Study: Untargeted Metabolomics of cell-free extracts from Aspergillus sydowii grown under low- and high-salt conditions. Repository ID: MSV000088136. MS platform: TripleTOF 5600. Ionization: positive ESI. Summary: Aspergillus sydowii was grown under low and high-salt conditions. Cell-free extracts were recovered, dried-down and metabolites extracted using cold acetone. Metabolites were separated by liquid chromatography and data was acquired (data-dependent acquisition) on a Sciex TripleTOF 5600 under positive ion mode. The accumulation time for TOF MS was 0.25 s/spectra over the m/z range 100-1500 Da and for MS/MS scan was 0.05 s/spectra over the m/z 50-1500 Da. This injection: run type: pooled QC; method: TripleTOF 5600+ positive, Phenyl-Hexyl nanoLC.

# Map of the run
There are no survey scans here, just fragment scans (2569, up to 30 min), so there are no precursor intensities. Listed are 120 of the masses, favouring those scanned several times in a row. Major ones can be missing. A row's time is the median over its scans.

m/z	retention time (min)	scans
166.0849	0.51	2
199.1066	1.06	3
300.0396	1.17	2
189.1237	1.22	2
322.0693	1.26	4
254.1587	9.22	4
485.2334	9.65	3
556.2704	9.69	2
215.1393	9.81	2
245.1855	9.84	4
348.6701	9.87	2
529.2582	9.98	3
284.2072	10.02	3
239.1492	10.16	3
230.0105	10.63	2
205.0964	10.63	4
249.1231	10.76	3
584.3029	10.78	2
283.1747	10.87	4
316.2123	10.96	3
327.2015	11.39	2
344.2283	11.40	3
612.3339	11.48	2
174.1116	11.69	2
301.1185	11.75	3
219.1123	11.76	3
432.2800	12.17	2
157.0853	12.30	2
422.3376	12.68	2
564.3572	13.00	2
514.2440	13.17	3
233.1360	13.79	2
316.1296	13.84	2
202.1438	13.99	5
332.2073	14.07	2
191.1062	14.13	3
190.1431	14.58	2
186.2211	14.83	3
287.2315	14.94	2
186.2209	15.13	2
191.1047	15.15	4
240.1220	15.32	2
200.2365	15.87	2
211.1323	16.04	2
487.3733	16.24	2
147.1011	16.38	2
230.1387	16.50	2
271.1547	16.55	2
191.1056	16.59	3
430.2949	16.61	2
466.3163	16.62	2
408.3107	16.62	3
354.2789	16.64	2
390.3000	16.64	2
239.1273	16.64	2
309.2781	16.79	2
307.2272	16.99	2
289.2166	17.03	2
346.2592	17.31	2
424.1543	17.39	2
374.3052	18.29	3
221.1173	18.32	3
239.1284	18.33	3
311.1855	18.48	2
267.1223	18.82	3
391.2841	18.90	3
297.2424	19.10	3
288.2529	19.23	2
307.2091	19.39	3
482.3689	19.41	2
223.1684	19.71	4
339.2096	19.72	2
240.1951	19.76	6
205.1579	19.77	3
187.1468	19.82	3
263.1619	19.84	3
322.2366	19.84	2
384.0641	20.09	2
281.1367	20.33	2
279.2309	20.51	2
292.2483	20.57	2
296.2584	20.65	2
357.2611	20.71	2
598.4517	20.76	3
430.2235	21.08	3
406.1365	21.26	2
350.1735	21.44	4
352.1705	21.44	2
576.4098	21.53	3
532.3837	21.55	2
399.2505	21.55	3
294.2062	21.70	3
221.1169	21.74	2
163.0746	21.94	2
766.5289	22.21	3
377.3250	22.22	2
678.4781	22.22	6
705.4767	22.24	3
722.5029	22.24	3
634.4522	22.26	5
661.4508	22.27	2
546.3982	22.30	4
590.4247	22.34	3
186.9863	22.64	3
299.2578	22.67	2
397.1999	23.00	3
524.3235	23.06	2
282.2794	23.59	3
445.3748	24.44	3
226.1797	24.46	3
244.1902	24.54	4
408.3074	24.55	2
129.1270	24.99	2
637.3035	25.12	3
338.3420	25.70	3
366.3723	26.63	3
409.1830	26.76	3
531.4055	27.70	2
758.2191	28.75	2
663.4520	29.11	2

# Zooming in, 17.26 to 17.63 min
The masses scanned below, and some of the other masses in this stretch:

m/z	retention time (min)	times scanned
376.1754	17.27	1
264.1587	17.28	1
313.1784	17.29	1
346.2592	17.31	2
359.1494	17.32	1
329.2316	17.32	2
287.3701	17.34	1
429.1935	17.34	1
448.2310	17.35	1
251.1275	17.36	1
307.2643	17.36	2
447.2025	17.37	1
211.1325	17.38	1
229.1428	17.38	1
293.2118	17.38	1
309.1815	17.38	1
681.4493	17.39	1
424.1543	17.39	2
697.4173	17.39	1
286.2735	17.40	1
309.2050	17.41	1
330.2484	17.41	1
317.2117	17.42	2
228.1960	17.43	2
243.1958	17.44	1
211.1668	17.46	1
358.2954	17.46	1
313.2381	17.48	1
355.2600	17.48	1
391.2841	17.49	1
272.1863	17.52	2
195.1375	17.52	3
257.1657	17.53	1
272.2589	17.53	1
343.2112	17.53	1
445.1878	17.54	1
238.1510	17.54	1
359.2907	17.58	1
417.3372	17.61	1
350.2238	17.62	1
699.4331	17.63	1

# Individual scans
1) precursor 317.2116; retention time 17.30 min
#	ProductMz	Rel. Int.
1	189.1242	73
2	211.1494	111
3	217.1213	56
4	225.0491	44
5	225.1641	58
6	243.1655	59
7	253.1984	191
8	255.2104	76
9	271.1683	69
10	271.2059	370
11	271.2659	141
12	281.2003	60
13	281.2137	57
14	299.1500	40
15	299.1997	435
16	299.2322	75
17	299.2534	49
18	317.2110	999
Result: C20H29O3+; most likely C20H28O3 as [M+H]+. No structure assigned.
Assigned peaks: 317.2110 = C20H29O3+ (precursor); 299.1997 = C20H27O2+ loss of H2O; 271.2059 = C19H27O+ loss of CH2O2; 271.1683 = C18H23O2+ loss of C2H6O; 255.2104 = C19H27+ loss of CH2O3; 225.1641 = C17H21+ loss of C3H8O3; 217.1213 = C14H17O2+; 211.1494 = C16H19+

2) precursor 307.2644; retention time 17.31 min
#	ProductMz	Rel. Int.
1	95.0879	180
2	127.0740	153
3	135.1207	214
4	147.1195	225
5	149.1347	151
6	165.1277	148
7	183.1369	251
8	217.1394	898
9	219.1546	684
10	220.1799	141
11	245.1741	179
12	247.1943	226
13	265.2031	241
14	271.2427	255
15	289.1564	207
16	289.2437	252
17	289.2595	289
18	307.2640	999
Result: Composition C20H35O2+; not identified further. A better scan would help confirm this. Much of the strong signal is not assigned to this ion.

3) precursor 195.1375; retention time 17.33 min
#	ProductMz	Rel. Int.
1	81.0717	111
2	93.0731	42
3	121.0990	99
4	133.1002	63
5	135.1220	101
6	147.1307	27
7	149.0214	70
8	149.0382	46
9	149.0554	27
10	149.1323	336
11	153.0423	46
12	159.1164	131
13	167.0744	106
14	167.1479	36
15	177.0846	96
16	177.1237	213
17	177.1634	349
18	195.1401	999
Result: Composition C12H19O2+; not identified further.

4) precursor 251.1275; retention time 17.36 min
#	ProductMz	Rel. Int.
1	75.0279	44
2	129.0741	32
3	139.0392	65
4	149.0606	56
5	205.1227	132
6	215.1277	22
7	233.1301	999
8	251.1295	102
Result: C14H19O4+; most likely C14H18O4 as [M+H]+. No structure assigned. Much of the strong signal is not assigned to this ion.

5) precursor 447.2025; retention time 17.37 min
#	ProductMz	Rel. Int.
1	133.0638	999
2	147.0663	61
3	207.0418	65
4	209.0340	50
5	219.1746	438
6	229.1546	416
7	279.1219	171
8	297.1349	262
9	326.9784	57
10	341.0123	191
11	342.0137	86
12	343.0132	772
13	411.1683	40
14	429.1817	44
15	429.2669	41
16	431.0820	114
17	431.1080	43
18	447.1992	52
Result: Best ion formula, uncertain: C24H31O8+.
Assigned peaks: 447.1992 = C24H31O8+ (precursor); 297.1349 = C15H21O6+; 279.1219 = C15H19O5+; 219.1746 = C15H23O+; 147.0663 = C6H11O4+; 133.0638 = C9H9O+

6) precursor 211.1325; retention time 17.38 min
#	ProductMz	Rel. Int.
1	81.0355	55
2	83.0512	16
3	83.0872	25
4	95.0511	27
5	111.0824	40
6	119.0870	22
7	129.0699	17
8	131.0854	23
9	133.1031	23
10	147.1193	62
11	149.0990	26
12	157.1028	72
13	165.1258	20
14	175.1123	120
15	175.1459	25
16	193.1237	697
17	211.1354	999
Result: Composition C12H19O3+; not identified further.
Assigned peaks: 211.1354 = C12H19O3+ (precursor); 193.1237 = C12H17O2+ loss of H2O; 175.1123 = C12H15O+ loss of 2 H2O; 157.1028 = C12H13+ loss of 3 H2O; 111.0824 = C7H11O+

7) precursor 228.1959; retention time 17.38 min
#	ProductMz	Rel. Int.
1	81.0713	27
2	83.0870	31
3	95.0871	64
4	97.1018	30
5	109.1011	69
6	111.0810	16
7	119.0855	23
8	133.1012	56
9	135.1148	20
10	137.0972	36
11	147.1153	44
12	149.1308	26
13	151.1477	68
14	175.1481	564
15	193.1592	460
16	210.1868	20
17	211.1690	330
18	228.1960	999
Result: Composition C13H26NO2+; not identified further. Likely class: Fatty Acyls.
Assigned peaks: 228.1960 = C13H26NO2+ (precursor); 211.1690 = C13H23O2+ loss of NH3; 193.1592 = C13H21O+ loss of H2O + NH3; 175.1481 = C13H19+ loss of 2 H2O + NH3; 151.1477 = C11H19+ loss of C2H7NO2; 133.1012 = C10H13+; 119.0855 = C9H11+; 109.1011 = C8H13+; 97.1018 = C7H13+; 95.0871 = C7H11+; 83.0870 = C6H11+; 81.0713 = C6H9+

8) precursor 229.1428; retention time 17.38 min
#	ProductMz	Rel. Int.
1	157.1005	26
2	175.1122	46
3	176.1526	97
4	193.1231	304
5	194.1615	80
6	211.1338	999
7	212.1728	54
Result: Best ion formula, uncertain: C12H21O4+.
Assigned peaks: 211.1338 = C12H19O3+ loss of H2O; 193.1231 = C12H17O2+ loss of 2 H2O; 175.1122 = C12H15O+ loss of 3 H2O

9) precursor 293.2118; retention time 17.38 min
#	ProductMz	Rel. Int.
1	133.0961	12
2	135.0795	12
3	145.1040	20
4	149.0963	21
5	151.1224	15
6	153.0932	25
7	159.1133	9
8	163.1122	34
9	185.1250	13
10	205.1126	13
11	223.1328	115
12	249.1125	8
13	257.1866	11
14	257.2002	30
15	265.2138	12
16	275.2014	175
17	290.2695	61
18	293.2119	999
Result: C18H29O3+; most likely C18H28O3 as [M+H]+. No structure assigned.
Assigned peaks: 293.2119 = C18H29O3+ (precursor); 275.2014 = C18H27O2+ loss of H2O; 223.1328 = C13H19O3+ loss of C5H10; 163.1122 = C11H15O+; 149.0963 = C10H13O+; 135.0795 = C9H11O+

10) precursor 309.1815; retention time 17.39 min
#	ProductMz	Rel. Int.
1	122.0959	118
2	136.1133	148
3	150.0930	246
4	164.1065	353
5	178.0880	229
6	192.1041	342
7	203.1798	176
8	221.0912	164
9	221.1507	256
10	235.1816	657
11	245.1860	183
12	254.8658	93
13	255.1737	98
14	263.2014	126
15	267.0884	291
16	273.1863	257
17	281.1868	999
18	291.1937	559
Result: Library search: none. No formula scored well. Precursor loses CO to 281.1868, C2H2O3 to 235.1816. Fragments with one fitting formula: 136.1133 C9H14N+.

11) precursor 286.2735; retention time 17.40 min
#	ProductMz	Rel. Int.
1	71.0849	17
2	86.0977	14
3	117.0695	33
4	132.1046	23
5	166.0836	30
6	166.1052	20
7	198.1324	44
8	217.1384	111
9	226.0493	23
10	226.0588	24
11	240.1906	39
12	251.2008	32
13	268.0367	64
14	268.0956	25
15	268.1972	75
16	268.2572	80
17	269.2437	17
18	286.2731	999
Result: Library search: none. No formula scored well. Fragments with one fitting formula: 86.0977 C5H12N+, 71.0849 C5H11+.

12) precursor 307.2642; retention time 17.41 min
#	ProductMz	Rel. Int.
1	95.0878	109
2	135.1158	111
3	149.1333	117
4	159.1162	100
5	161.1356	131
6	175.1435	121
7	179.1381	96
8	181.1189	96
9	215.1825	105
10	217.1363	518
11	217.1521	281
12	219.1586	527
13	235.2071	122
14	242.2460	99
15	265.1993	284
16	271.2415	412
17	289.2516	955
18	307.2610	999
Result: Best ion formula, uncertain: C20H35O2+.

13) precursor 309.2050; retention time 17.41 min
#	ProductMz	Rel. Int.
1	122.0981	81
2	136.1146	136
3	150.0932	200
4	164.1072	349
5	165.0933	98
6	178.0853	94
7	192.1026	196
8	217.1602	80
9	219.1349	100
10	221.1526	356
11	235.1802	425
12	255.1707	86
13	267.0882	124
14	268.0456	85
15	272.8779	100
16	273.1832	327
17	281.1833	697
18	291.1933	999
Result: Best ion formula, uncertain: C18H29O4+. A better scan would help confirm this.

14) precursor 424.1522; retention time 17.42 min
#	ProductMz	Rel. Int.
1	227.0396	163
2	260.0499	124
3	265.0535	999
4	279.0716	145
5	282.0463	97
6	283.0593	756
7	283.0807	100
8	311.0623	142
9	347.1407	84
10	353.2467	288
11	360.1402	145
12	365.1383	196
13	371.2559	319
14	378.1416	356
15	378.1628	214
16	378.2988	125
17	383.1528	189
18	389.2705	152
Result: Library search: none. Tentative formulas, best first: C19H26N3O6S+, score 0.09. Precursor loses CH2O2 + H2O to 360.1402.

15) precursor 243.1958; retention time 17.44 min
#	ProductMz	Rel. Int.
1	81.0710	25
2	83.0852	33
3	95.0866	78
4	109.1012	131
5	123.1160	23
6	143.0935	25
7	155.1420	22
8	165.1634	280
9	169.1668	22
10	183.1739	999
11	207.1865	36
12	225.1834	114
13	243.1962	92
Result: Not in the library, but it fragments like FA 12:1;O offset by +28.0313 = +C2H4. So [M+H]+ of C14H26O3. The formula is firmer than the structure.
Assigned peaks: 243.1962 = C14H27O3+ (precursor); 225.1834 = C14H25O2+ loss of H2O; 183.1739 = C12H23O+ loss of C2H4O2; 165.1634 = C12H21+ loss of C2H6O3; 155.1420 = C10H19O+ loss of C4H8O2; 123.1160 = C9H15+; 109.1012 = C8H13+; 95.0866 = C7H11+; 83.0852 = C6H11+; 81.0710 = C6H9+

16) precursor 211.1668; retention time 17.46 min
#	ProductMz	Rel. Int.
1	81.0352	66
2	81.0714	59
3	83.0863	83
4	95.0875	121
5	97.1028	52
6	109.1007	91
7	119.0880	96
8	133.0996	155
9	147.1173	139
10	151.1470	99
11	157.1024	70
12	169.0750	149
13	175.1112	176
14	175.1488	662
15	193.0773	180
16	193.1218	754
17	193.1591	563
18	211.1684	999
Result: Best ion formula, uncertain: C13H23O2+.
Assigned peaks: 211.1684 = C13H23O2+ (precursor); 193.1591 = C13H21O+ loss of H2O; 175.1488 = C13H19+ loss of 2 H2O; 151.1470 = C11H19+ loss of C2H4O2; 147.1173 = C11H15+; 109.1007 = C8H13+; 97.1028 = C7H13+; 83.0863 = C6H11+; 81.0714 = C6H9+; 81.0352 = C5H5O+

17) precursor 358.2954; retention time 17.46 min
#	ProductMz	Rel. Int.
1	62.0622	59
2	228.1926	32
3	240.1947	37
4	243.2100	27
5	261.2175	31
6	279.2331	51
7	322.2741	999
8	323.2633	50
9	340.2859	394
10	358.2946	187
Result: Composition C20H40NO4+; not identified further.
Assigned peaks: 358.2946 = C20H40NO4+ (precursor); 340.2859 = C20H38NO3+ loss of H2O; 322.2741 = C20H36NO2+ loss of 2 H2O; 279.2331 = C18H31O2+

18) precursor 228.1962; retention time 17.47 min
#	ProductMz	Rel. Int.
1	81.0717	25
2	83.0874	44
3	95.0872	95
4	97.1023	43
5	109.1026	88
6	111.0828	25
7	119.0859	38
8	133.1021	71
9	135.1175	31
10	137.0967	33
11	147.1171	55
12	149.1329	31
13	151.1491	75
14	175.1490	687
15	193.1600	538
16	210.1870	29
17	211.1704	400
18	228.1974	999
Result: Composition C13H26NO2+; not identified further. Likely class: Fatty Acyls.
Assigned peaks: 228.1974 = C13H26NO2+ (precursor); 211.1704 = C13H23O2+ loss of NH3; 210.1870 = C13H24NO+ loss of H2O; 193.1600 = C13H21O+ loss of H2O + NH3; 175.1490 = C13H19+ loss of 2 H2O + NH3; 151.1491 = C11H19+ loss of C2H7NO2; 149.1329 = C11H17+; 147.1171 = C11H15+; 135.1175 = C10H15+; 133.1021 = C10H13+; 119.0859 = C9H11+; 109.1026 = C8H13+; 97.1023 = C7H13+; 95.0872 = C7H11+; 83.0874 = C6H11+

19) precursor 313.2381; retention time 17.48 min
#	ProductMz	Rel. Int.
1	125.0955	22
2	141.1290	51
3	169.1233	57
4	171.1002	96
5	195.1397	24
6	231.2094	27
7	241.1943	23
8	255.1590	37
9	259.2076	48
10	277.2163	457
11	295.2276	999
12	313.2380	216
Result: Best ion formula, uncertain: C18H33O4+. This ion alone may not settle the call.
Assigned peaks: 313.2380 = C18H33O4+ (precursor); 295.2276 = C18H31O3+ loss of H2O; 277.2163 = C18H29O2+ loss of 2 H2O; 259.2076 = C18H27O+ loss of 3 H2O; 169.1233 = C10H17O2+; 141.1290 = C9H17O+

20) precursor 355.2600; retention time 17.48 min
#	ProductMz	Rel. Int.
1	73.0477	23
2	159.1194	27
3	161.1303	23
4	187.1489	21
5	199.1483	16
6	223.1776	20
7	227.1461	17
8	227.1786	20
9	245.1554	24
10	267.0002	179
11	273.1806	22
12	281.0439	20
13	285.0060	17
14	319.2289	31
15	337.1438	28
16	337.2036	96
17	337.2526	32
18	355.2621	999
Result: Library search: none. No formula scored well. Precursor loses H2O to 337.2526.

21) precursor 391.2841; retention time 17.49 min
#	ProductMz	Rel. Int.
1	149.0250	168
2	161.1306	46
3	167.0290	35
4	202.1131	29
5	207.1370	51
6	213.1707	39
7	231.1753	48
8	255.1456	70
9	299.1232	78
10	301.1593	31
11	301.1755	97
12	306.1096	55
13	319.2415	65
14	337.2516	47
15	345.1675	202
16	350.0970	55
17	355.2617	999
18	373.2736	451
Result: Composition C24H39O4+; not identified further. Likely class: Steroids and steroid derivatives.
Assigned peaks: 373.2736 = C24H37O3+ loss of H2O; 355.2617 = C24H35O2+ loss of 2 H2O; 337.2516 = C24H33O+ loss of 3 H2O; 319.2415 = C24H31+; 231.1753 = C16H23O+; 207.1370 = C13H19O2+; 149.0250 = C8H5O3+

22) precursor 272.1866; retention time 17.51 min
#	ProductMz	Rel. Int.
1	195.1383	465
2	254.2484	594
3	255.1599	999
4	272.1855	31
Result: C14H26NO4+; most likely C14H22O4 as [M+NH4]+. No structure assigned.
Assigned peaks: 272.1855 = C14H26NO4+ (precursor); 255.1599 = C14H23O4+ loss of NH3; 195.1383 = C12H19O2+ loss of C2H7NO2

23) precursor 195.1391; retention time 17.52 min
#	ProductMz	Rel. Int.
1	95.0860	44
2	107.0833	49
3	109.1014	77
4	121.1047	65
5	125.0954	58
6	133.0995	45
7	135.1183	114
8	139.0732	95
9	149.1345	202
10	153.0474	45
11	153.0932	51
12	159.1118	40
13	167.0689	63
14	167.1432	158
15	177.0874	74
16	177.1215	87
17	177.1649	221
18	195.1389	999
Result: Composition C12H19O2+; not identified further. A better scan would help confirm this.

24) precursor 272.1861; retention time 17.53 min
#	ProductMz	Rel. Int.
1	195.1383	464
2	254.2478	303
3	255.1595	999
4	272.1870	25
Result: C14H26NO4+; most likely C14H22O4 as [M+NH4]+. No structure assigned.
Assigned peaks: 272.1870 = C14H26NO4+ (precursor); 255.1595 = C14H23O4+ loss of NH3; 195.1383 = C12H19O2+ loss of C2H7NO2

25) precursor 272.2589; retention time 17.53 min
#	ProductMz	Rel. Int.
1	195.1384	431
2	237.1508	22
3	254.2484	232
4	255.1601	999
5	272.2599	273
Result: Best ion formula, uncertain: C16H34NO2+. Much of the strong signal is not assigned to this ion.

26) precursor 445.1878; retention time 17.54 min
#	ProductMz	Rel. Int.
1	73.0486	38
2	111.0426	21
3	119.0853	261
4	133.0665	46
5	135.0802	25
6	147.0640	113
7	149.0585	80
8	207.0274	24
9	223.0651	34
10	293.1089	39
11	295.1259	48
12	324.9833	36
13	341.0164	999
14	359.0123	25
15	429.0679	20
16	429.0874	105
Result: Likely siloxane background ion.

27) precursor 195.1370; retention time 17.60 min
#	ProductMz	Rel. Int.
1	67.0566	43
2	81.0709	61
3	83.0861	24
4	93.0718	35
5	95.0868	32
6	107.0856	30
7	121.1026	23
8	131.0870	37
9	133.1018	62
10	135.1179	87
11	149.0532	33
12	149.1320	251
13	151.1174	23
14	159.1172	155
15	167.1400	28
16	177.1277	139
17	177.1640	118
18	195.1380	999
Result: Composition C12H19O2+; not identified further.
Assigned peaks: 195.1380 = C12H19O2+ (precursor); 177.1277 = C12H17O+ loss of H2O; 159.1172 = C12H15+ loss of 2 H2O; 149.1320 = C11H17+ loss of CH2O2; 135.1179 = C10H15+ loss of C2H4O2; 133.1018 = C10H13+ loss of C2H6O2; 131.0870 = C10H11+; 121.1026 = C9H13+ loss of C3H6O2; 107.0856 = C8H11+ loss of C4H8O2; 95.0868 = C7H11+; 93.0718 = C7H9+; 83.0861 = C6H11+; 81.0709 = C6H9+

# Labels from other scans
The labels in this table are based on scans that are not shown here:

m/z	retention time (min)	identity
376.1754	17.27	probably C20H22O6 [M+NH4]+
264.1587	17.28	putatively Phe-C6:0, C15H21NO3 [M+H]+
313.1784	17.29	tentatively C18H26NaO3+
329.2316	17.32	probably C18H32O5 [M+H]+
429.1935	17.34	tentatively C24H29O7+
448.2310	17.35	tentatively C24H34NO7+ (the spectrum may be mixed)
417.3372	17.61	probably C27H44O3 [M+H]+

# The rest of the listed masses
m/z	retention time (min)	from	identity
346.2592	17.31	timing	probably [M+NH4]+ of the molecule that gives 329.2316 (C18H32O5)
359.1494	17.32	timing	probably [M+H]+ of the molecule that gives 376.1754 (C20H22O6)
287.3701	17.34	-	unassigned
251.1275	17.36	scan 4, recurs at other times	probably C14H18O4 [M+H]+ (the spectrum may be mixed) (perhaps background, or a peak's tail)
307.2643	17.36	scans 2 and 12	probably C20H35O2+ (the spectrum may be mixed)
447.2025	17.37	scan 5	tentatively C24H31O8+
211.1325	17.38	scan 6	C12H19O3+
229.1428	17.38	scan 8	tentatively C12H21O4+
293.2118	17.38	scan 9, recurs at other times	probably C18H28O3 [M+H]+ (perhaps background, or a peak's tail)
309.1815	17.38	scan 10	unassigned
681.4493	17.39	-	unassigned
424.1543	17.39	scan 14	unassigned
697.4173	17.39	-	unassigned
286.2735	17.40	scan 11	unassigned
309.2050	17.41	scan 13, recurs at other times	tentatively C18H29O4+ (perhaps background, or a peak's tail)
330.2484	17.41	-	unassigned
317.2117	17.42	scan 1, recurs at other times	probably C20H28O3 [M+H]+ (perhaps background, or a peak's tail)
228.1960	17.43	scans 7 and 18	C13H26NO2+
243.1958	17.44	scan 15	probably C14H26O3 [M+H]+
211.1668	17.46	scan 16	tentatively C13H23O2+
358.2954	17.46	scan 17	C20H40NO4+
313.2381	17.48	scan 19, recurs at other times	tentatively C18H33O4+ (perhaps background, or a peak's tail)
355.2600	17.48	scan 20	unassigned
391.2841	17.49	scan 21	C24H39O4+
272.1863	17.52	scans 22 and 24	probably C14H22O4 [M+NH4]+
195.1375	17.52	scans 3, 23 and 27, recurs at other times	probably C12H19O2+ (perhaps background, or a peak's tail)
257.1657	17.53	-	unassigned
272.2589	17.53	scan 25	tentatively C16H34NO2+ (the spectrum may be mixed)
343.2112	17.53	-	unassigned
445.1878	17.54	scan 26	probably a siloxane background ion
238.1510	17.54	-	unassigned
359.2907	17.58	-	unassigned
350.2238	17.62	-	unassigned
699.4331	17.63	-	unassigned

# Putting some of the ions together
- At 17.27 min, 2 masses probably come from one molecule, C20H22O6: 376.1754 [M+NH4]+ and 359.1494 [M+H]+.
- At 17.32 min, 2 masses probably come from one molecule, C18H32O5: 329.2316 [M+H]+ and 346.2592 [M+NH4]+.